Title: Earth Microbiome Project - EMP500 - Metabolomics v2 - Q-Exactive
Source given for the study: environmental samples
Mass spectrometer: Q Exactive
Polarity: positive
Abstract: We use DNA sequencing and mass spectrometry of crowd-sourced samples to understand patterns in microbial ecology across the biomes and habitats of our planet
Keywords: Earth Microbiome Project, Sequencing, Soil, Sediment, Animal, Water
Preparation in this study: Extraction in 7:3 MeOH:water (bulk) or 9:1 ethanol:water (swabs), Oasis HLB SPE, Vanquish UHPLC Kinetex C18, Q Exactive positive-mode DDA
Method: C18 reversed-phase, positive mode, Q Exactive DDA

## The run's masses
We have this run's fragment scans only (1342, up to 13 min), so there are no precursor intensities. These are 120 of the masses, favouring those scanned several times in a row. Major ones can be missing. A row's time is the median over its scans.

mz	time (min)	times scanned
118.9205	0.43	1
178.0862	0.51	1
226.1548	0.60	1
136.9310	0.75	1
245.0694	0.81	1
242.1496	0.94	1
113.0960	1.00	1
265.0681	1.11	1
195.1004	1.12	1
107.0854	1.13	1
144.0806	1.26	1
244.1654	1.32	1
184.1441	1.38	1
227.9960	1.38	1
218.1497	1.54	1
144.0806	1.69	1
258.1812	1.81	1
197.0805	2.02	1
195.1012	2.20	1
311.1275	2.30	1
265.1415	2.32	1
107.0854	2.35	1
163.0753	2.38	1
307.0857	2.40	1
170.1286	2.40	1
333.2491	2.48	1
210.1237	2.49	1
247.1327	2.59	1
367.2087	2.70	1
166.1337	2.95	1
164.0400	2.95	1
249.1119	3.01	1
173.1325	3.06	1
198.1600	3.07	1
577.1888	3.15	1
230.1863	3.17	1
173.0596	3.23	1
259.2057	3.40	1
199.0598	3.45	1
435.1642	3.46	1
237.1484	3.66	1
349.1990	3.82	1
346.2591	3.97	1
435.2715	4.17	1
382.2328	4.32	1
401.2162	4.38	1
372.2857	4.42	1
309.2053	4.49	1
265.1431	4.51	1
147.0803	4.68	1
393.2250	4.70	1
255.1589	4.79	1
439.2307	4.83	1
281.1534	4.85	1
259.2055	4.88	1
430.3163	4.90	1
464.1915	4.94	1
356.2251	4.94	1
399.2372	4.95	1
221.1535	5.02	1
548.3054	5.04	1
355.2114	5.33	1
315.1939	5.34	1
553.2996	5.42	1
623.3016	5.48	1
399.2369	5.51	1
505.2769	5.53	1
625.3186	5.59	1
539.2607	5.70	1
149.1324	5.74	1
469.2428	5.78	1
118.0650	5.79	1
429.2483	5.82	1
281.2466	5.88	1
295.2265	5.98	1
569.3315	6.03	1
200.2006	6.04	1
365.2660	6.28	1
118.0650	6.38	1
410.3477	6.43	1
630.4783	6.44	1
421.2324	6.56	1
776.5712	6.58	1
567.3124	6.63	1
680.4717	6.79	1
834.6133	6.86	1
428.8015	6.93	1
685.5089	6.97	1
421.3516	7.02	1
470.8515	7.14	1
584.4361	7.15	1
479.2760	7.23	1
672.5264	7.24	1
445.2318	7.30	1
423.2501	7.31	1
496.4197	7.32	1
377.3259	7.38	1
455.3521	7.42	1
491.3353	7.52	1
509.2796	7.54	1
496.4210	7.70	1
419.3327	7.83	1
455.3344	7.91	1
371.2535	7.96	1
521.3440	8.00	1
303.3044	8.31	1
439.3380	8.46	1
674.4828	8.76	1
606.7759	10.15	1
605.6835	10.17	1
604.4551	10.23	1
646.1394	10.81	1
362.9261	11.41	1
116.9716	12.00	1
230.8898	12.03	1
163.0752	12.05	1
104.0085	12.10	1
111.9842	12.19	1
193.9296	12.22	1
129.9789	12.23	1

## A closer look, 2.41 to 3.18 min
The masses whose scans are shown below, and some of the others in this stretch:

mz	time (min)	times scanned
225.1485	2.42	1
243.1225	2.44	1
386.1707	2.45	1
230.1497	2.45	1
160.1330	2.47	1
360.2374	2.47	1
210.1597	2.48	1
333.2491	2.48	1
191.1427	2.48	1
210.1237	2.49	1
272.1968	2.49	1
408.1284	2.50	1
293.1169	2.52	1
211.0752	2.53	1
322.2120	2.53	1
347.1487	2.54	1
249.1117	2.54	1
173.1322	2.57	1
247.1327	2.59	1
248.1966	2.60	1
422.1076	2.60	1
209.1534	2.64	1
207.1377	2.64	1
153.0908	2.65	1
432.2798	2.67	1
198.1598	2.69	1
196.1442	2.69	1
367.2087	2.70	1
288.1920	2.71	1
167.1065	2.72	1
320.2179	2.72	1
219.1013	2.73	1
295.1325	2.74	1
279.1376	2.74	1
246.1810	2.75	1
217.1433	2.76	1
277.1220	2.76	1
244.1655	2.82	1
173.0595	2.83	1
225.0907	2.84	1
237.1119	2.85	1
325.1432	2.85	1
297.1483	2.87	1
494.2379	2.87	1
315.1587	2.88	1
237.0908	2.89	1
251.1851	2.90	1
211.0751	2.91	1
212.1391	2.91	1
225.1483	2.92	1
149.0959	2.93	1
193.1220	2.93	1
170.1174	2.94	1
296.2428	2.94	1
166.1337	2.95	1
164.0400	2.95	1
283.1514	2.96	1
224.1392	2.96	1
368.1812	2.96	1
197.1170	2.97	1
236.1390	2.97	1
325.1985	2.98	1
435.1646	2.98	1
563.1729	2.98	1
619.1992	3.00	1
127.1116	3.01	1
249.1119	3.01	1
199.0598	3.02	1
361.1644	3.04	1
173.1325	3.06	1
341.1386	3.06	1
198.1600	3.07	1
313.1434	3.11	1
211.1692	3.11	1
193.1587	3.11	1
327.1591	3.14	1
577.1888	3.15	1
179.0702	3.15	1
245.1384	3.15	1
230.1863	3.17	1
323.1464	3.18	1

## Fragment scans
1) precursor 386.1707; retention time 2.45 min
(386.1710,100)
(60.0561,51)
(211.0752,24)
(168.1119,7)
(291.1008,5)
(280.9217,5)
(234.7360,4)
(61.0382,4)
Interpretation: Ion formula probably C20H24N3O5+. This scan alone may not settle the call.
Peaks: 386.1710 precursor; 291.1008 C19H15O3+; 211.0752 C14H11O2+

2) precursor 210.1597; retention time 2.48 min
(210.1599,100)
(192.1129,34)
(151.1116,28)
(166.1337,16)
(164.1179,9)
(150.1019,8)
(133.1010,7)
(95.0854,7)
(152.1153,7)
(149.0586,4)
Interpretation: Likely formula C11H19N3O ([M+H]+, ion C11H20N3O+).
Peaks: 210.1599 precursor; 166.1337 C9H16N3+ (loss of C2H4O); 164.1179 C9H14N3+ (loss of C2H6O); 151.1116 C10H15O+ (loss of CH5N3); 150.1019 C8H12N3+ (loss of C3H8O); 133.1010 C10H13+ (loss of CH7N3O); 95.0854 C7H11+

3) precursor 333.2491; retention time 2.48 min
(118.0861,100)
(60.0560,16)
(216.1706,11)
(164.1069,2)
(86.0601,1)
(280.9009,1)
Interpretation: Formula candidates: C15H33N4O4+ 0.78. If right, neutral C15H32N4O4, [M+H]+. Assuming C15H33N4O4+: assigned ions: 216.1706 C10H22N3O2+, 118.0861 C5H12NO2+. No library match.

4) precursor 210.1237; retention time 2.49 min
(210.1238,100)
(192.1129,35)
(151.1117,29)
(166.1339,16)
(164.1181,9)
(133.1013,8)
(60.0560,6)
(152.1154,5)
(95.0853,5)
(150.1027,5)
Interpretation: Ion formula C10H16N3O2+; adduct and structure open.
Peaks: 210.1238 precursor; 192.1129 C10H14N3O+ (loss of H2O); 166.1339 C9H16N3+ (loss of CO2); 164.1181 C9H14N3+ (loss of CH2O2); 150.1027 C8H12N3+ (loss of C2H4O2); 95.0853 C7H11+

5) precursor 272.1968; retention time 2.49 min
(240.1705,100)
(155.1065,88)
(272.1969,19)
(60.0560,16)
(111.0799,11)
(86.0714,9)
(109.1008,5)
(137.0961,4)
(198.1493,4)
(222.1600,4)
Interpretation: Ion formula probably C13H26N3O3+. This ion alone may not settle the call.
Peaks: 272.1969 precursor; 240.1705 C12H22N3O2+ (loss of CH4O); 198.1493 C11H20NO2+ (loss of C2H6N2O); 155.1065 C9H15O2+; 137.0961 C9H13O+; 111.0799 C7H11O+; 109.1008 C8H13+; 86.0714 C3H8N3+

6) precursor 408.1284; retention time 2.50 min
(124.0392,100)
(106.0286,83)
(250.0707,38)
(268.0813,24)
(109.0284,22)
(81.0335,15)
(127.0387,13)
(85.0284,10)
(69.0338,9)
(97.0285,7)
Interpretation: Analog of Poliothrysoside (O=C(OCC1OC(Oc2ccc(O)cc2CO)C(O)C(O)C1O)c1ccccc1); mass difference +0.9952, +N -CH. Ion C19H22NO9+, neutral C19H21NO9. The link is tentative.
Peaks: 268.0813 C12H14NO6+; 250.0707 C12H12NO5+; 127.0387 C6H7O3+; 124.0392 C6H6NO2+; 109.0284 C6H5O2+; 106.0286 C6H4NO+; 97.0285 C5H5O2+; 85.0284 C4H5O2+; 81.0335 C5H5O+

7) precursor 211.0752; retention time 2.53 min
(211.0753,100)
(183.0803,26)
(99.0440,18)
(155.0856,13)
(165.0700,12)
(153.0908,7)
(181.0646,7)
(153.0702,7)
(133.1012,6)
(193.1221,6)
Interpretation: Ion formula C14H11O2+; adduct and structure open.

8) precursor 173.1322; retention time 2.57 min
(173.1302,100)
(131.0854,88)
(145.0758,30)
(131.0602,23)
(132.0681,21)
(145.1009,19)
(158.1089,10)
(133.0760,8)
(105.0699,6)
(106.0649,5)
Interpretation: Ion formula probably C13H17+.
Peaks: 158.1089 C12H14+•; 145.1009 C11H13+ (loss of C2H4); 131.0854 C10H11+ (loss of C3H6); 105.0699 C8H9+ (loss of C5H8)
Candidates, with the chance of each: 27% 1,1,6-Trimethyl-1,2-dihydronaphthalene, Cc1ccc2c(c1)C=CCC2(C)C as [M+H]+; 14% 4-(4-propan-2-ylphenyl)but-3-en-2-ol, CC(O)C=Cc1ccc(C(C)C)cc1 as [M+H-H2O]+; 4% 2-(5,6,7,8-tetrahydronaphthalen-2-yl)propan-2-ol, CC(C)(O)c1ccc2c(c1)CCCC2 as [M+H-H2O]+; 55% none of these

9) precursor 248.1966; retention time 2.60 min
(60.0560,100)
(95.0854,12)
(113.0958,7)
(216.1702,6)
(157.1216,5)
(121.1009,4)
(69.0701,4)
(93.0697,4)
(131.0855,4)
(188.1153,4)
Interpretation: Small ions: 113.0958 C7H13O+, 95.0854 C7H11+. Formula candidates: C11H26N3O3+ 0.40. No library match.

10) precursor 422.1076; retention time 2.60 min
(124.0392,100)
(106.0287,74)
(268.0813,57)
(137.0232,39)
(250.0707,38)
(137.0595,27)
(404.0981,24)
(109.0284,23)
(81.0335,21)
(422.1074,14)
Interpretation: Ion formula C19H20NO10+; adduct and structure open.
Peaks: 422.1074 precursor; 404.0981 C19H18NO9+ (loss of H2O); 268.0813 C12H14NO6+; 250.0707 C12H12NO5+; 137.0595 C8H9O2+; 137.0232 C7H5O3+; 124.0392 C6H6NO2+; 109.0284 C6H5O2+; 106.0287 C6H4NO+; 81.0335 C5H5O+

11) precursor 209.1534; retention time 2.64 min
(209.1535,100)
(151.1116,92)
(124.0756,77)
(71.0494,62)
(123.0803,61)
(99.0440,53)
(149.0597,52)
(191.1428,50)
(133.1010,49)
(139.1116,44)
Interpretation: Likely formula C13H20O2 ([M+H]+, ion C13H21O2+).
Peaks: 209.1535 precursor; 191.1428 C13H19O+ (loss of H2O); 151.1116 C10H15O+ (loss of C3H6O); 139.1116 C9H15O+ (loss of C4H6O); 133.1010 C10H13+ (loss of C3H8O2); 123.0803 C8H11O+ (loss of C5H10O); 99.0440 C5H7O2+; 71.0494 C4H7O+
Candidates for C13H20O2 [M+H]+, with the chance of each: 34% CC(=O)C=CC12OC1(C)CCCC2(C)C; 66% none of these

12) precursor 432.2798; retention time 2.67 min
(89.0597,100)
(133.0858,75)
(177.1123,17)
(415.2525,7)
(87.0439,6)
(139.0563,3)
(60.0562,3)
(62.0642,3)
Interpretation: Likely Nonaethylene glycol, OCCOCCOCCOCCOCCOCCOCCOCCOCCO (C18H38O10, [M+NH4]+). Class: Organooxygen compounds.
Peaks: 415.2525 C18H39O10+ (loss of NH3); 177.1123 C8H17O4+ from *CCOCCOCCOCCO; 133.0858 C6H13O3+ from *CCOCCOCCO; 89.0597 C4H9O2+ from *CCOCCO; 87.0439 C4H7O2+
Candidates for C18H38O10 [M+NH4]+, with the chance of each: 88% Nonaethylene glycol, OCCOCCOCCOCCOCCOCCOCCOCCOCCO; 12% none of these

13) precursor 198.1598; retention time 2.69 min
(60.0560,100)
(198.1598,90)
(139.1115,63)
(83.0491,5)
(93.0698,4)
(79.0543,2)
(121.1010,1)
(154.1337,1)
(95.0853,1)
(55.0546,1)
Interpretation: Likely formula C10H19N3O ([M+H]+, ion C10H20N3O+).
Peaks: 198.1598 precursor; 139.1115 C9H15O+ (loss of CH5N3); 83.0491 C5H7O+

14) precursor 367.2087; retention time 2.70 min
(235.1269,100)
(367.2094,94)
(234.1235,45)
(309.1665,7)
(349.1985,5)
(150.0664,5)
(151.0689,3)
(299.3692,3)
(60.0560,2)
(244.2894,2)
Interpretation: Ion formula probably C18H32NaO6+. This scan alone may not settle the call.

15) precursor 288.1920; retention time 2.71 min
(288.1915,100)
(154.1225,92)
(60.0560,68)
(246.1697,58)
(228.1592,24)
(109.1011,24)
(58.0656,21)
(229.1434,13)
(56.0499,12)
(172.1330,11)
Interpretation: Ion formula probably C13H26N3O4+.
Peaks: 288.1915 precursor; 246.1697 C12H24NO4+ (loss of CH2N2); 229.1434 C12H21O4+ (loss of CH5N3); 228.1592 C12H22NO3+ (loss of CH4N2O); 172.1330 C9H18NO2+; 154.1225 C9H16NO+; 109.1011 C8H13+; 58.0656 C3H8N+; 56.0499 C3H6N+

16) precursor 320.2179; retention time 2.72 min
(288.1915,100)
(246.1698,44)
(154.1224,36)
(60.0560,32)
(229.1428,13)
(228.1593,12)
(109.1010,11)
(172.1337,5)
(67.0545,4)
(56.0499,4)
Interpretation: Ion formula probably C14H30N3O5+.
Peaks: 288.1915 C13H26N3O4+ (loss of CH4O); 246.1698 C12H24NO4+ (loss of C2H6N2O); 229.1428 C12H21O4+ (loss of C2H9N3O); 228.1593 C12H22NO3+ (loss of C2H8N2O2); 172.1337 C9H18NO2+; 154.1224 C9H16NO+; 109.1010 C8H13+

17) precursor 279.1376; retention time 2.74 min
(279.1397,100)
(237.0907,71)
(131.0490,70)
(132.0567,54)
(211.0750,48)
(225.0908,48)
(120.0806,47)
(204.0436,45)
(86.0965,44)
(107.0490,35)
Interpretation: Neutral losses: C3H6 to 237.0907, C5H8 to 211.0750. Small ions: 120.0806 C8H10N+, 107.0490 C7H7O+, 86.0965 C5H12N+. Formula: undetermined. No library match.

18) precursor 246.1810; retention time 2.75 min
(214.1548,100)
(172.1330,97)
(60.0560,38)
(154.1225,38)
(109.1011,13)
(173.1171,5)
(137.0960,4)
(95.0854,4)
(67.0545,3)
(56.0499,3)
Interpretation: Likely formula C11H23N3O3 ([M+H]+, ion C11H24N3O3+).
Peaks: 214.1548 C10H20N3O2+ (loss of CH4O); 173.1171 C9H17O3+ (loss of C2H7N3); 172.1330 C9H18NO2+ (loss of C2H6N2O); 154.1225 C9H16NO+ (loss of C2H8N2O2); 137.0960 C9H13O+; 109.1011 C8H13+

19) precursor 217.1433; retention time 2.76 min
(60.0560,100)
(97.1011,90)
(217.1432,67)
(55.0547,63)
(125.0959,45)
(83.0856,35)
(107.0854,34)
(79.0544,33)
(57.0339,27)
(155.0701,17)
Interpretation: A weak lead: MG 8:0;O, C11H22O5, [M+H-H2O]+.
Peaks: 217.1432 precursor; 155.0701 C8H11O3+; 125.0959 C8H13O+ (loss of C3H8O3); 107.0854 C8H11+; 97.1011 C7H13+; 83.0856 C6H11+; 79.0544 C6H7+; 57.0339 C3H5O+; 55.0547 C4H7+

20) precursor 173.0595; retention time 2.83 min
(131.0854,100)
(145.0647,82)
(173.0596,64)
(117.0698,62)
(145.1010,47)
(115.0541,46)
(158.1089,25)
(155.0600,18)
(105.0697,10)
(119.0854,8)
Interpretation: Ion formula C11H9O2+; adduct and structure open.
Peaks: 173.0596 precursor; 145.0647 C10H9O+ (loss of CO); 117.0698 C9H9+ (loss of C2O2); 115.0541 C9H7+ (loss of C2H2O2)

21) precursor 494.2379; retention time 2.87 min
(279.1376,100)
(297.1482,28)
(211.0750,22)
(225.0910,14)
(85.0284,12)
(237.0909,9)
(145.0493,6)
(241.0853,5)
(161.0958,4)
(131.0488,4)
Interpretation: Likely formula C25H32O9 ([M+NH4]+, ion C25H36NO9+). Much of the strong signal is not assigned to this ion.

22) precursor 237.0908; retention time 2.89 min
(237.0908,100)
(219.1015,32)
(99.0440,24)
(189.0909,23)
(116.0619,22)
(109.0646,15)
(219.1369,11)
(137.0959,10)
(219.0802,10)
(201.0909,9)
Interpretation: Ion formula probably C16H13O2+.

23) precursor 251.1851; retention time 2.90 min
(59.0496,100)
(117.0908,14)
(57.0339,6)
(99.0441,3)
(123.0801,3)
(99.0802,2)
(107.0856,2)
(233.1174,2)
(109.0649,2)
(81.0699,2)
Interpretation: Likely formula C12H26O5 ([M+H]+, ion C12H27O5+). Class: Organooxygen compounds.
Peaks: 117.0908 C6H13O2+; 59.0496 C3H7O+; 57.0339 C3H5O+
Candidates for C12H26O5 [M+H]+, with the chance of each: 48% Tetrapropylene glycol, CC(O)COC(C)COC(C)COC(C)CO; 5% CC(O)COCC(C)OC(C)COCC(C)O; 4% 1-[2-[2-(2-hydroxypropoxy)propoxy]propoxy]propan-2-ol, CC(O)COCC(C)OCC(C)OCC(C)O; 4% CC(O)COC(C)COCC(C)OCC(C)O; 39% none of these

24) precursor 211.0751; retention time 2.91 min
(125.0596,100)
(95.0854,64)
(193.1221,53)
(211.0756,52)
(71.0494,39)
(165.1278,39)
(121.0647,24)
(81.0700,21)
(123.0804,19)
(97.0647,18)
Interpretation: Likely formula C14H10O2 ([M+H]+, ion C14H11O2+).

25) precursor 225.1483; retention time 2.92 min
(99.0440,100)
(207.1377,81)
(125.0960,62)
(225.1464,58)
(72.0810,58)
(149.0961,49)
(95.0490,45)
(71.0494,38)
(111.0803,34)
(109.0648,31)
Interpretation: Likely formula C13H20O3 ([M+H]+, ion C13H21O3+).
Peaks: 225.1464 precursor; 207.1377 C13H19O2+ (loss of H2O); 149.0961 C10H13O+ (loss of C3H8O2); 125.0960 C8H13O+; 111.0803 C7H11O+; 109.0648 C7H9O+; 99.0440 C5H7O2+; 95.0490 C6H7O+; 71.0494 C4H7O+

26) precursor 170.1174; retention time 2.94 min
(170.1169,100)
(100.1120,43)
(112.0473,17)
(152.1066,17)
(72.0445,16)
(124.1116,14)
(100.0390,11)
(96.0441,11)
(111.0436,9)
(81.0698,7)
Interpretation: Likely formula C9H15NO2 ([M+H]+, ion C9H16NO2+).
Peaks: 170.1169 precursor; 152.1066 C9H14NO+ (loss of H2O); 124.1116 C8H14N+ (loss of CH2O2); 111.0436 C6H7O2+ (loss of C3H9N); 100.1120 C6H14N+ (loss of C3H2O2); 100.0390 C4H6NO2+ (loss of C5H10); 96.0441 C5H6NO+ (loss of C4H10O); 81.0698 C6H9+ (loss of C3H7NO2); 72.0445 C3H6NO+ (loss of C6H10O)

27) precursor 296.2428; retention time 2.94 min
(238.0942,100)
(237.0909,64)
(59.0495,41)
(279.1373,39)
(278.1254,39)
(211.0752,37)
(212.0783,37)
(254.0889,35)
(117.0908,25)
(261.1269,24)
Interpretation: Ion formula probably C14H34NO5+. This scan alone may not settle the call. Much of the strong signal is not assigned to this ion.

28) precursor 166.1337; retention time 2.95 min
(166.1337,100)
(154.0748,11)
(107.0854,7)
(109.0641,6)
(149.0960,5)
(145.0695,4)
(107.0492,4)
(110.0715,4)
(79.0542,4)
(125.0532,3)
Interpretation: Neutral losses: C4H8 to 110.0715. Small ions: 110.0715 C5H8N3+, 107.0854 C8H11+, 79.0542 C6H7+. Formula: undetermined. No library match.

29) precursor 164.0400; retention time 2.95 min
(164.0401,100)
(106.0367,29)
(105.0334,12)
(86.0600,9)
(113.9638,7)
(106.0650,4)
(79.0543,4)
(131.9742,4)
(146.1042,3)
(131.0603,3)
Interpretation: Small ions: 131.0603 C8H7N2+. Formula: undetermined. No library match.

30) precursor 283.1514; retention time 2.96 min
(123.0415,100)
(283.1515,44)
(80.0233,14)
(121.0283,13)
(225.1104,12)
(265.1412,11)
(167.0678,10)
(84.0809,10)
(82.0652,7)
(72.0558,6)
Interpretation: Neutral losses: H2O to 265.1412. Small ions: 84.0809 C5H10N+, 82.0652 C5H8N+, 72.0558 C2H6N3+. Formula: undetermined. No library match.

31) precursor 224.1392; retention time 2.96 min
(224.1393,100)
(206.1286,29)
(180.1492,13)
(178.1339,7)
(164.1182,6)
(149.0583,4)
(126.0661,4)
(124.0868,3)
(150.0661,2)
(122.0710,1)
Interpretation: Likely formula C11H17N3O2 ([M+H]+, ion C11H18N3O2+).
Peaks: 224.1393 precursor; 206.1286 C11H16N3O+ (loss of H2O); 180.1492 C10H18N3+ (loss of CO2); 178.1339 C10H16N3+ (loss of CH2O2); 164.1182 C9H14N3+ (loss of C2H4O2); 150.0661 C7H8N3O+ (loss of C4H10O); 149.0583 C7H7N3O+•; 126.0661 C5H8N3O+ (loss of C6H10O); 124.0868 C6H10N3+; 122.0710 C6H8N3+

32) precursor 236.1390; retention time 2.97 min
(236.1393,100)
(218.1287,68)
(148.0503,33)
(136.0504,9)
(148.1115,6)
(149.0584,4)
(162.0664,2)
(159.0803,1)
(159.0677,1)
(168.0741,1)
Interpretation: Ion formula C12H18N3O2+; adduct and structure open.
Peaks: 236.1393 precursor; 218.1287 C12H16N3O+ (loss of H2O); 148.1115 C10H14N+ (loss of C2H4N2O2); 148.0503 C7H6N3O+ (loss of C5H12O); 136.0504 C6H6N3O+

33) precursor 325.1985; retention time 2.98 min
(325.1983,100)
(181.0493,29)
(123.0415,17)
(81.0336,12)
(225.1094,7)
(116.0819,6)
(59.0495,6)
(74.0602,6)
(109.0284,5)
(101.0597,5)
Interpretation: Small ions: 116.0819 C4H10N3O+, 109.0284 C6H5O2+, 101.0597 C5H9O2+, 81.0336 C5H5O+, 74.0602 C3H8NO+, 59.0495 C3H7O+. Formula: undetermined. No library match.

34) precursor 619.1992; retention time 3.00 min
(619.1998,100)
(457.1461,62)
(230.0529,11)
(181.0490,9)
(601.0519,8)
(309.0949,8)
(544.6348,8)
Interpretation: Likely formula C28H36O14 ([M+Na]+, ion C28H36NaO14+).
Peaks: 619.1998 precursor; 457.1461 C22H26NaO9+; 309.0949 C13H18NaO7+; 181.0490 C9H9O4+
Candidates for C28H36O14 [M+Na]+, with the chance of each: 16% COc1cc(C(=O)C2COC(c3cc(OC)c(OC4OC(CO)C(O)C(O)C4O)c(OC)c3)C2CO)cc(OC)c1O; 6% COc1cc(C=CCO)cc(OC)c1OC(CO)C(=O)c1cc(OC)c(OC2OC(CO)C(O)C(O)C2O)c(OC)c1 (in silico); 78% none of these

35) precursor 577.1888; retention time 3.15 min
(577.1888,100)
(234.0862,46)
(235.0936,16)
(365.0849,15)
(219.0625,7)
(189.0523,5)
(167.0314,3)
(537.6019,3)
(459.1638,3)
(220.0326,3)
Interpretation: Likely formula C26H34O13 ([M+Na]+, ion C26H34NaO13+). Class: Tannins.
Peaks: 577.1888 precursor; 365.0849 C15H18NaO9+; 235.0936 C11H16NaO4+; 234.0862 C11H15NaO4+•; 219.0625 C10H12NaO4+; 189.0523 C9H10NaO3+; 167.0314 C6H8NaO4+
Candidates for C26H34O13 [M+Na]+, with the chance of each: 20% COc1cc(C(=O)OCC2OC(Oc3c(OC)cc(CCCO)cc3OC)C(O)C(O)C2O)cc(OC)c1O (in silico); 80% none of these

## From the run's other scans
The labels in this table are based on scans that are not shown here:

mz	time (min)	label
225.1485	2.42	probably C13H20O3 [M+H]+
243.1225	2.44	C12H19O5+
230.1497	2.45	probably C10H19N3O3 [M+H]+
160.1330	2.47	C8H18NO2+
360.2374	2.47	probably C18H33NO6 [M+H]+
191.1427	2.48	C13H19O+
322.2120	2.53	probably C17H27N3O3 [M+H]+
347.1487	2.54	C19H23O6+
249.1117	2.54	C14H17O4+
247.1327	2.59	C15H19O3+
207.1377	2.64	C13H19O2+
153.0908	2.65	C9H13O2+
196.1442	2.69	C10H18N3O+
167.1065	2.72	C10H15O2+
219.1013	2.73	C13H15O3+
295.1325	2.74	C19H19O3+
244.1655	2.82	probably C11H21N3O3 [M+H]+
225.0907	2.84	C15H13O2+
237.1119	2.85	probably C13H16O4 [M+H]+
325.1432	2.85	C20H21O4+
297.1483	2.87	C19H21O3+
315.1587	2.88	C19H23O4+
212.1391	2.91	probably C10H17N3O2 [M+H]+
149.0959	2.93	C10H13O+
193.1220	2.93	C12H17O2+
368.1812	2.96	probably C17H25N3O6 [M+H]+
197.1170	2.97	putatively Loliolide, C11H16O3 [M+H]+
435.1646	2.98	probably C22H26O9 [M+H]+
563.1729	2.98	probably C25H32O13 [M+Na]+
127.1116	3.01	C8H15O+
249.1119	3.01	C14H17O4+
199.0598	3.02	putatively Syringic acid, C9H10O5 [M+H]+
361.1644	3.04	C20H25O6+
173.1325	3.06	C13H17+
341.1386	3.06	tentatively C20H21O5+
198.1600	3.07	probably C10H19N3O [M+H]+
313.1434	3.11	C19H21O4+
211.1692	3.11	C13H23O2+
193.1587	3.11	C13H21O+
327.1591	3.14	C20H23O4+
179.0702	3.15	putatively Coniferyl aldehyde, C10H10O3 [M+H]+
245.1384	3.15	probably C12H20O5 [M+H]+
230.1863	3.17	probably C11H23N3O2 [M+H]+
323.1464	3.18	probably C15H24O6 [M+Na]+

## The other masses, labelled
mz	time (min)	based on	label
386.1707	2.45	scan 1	tentatively C20H24N3O5+
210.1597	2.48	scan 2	probably C11H19N3O [M+H]+
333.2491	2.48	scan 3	unknown
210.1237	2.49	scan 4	C10H16N3O2+
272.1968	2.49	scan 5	tentatively C13H26N3O3+
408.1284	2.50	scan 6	C19H22NO9+
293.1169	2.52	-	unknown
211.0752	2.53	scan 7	probably C14H11O2+
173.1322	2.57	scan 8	tentatively C13H17+
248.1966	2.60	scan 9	unknown
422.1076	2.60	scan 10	C19H20NO10+
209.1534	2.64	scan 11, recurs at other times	probably C13H20O2 [M+H]+ (perhaps background, or a peak's tail)
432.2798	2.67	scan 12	likely Nonaethylene glycol, C18H38O10 [M+NH4]+, usually a lab contaminant
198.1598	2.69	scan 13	probably C10H19N3O [M+H]+
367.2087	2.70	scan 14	tentatively C18H32NaO6+
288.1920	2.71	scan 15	tentatively C13H26N3O4+
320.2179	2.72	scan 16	tentatively C14H30N3O5+
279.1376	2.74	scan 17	unknown
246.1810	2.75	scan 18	probably C11H23N3O3 [M+H]+
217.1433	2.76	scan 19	tentatively MG 8:0;O, C11H22O5 [M+H-H2O]+
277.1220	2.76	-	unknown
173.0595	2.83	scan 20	C11H9O2+
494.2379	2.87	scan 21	probably C25H32O9 [M+NH4]+ (the spectrum may be mixed)
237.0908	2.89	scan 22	tentatively C16H13O2+
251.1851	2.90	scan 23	probably C12H26O5 [M+H]+
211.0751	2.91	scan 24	probably C14H10O2 [M+H]+
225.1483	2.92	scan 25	probably C13H20O3 [M+H]+
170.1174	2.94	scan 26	probably C9H15NO2 [M+H]+
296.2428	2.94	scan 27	tentatively C14H34NO5+ (the spectrum may be mixed)
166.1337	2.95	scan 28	unknown
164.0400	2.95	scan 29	unknown
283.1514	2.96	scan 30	unknown
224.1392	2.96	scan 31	probably C11H17N3O2 [M+H]+
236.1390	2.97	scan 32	C12H18N3O2+
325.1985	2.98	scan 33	unknown
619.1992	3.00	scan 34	probably C28H36O14 [M+Na]+
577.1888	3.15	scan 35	probably C26H34O13 [M+Na]+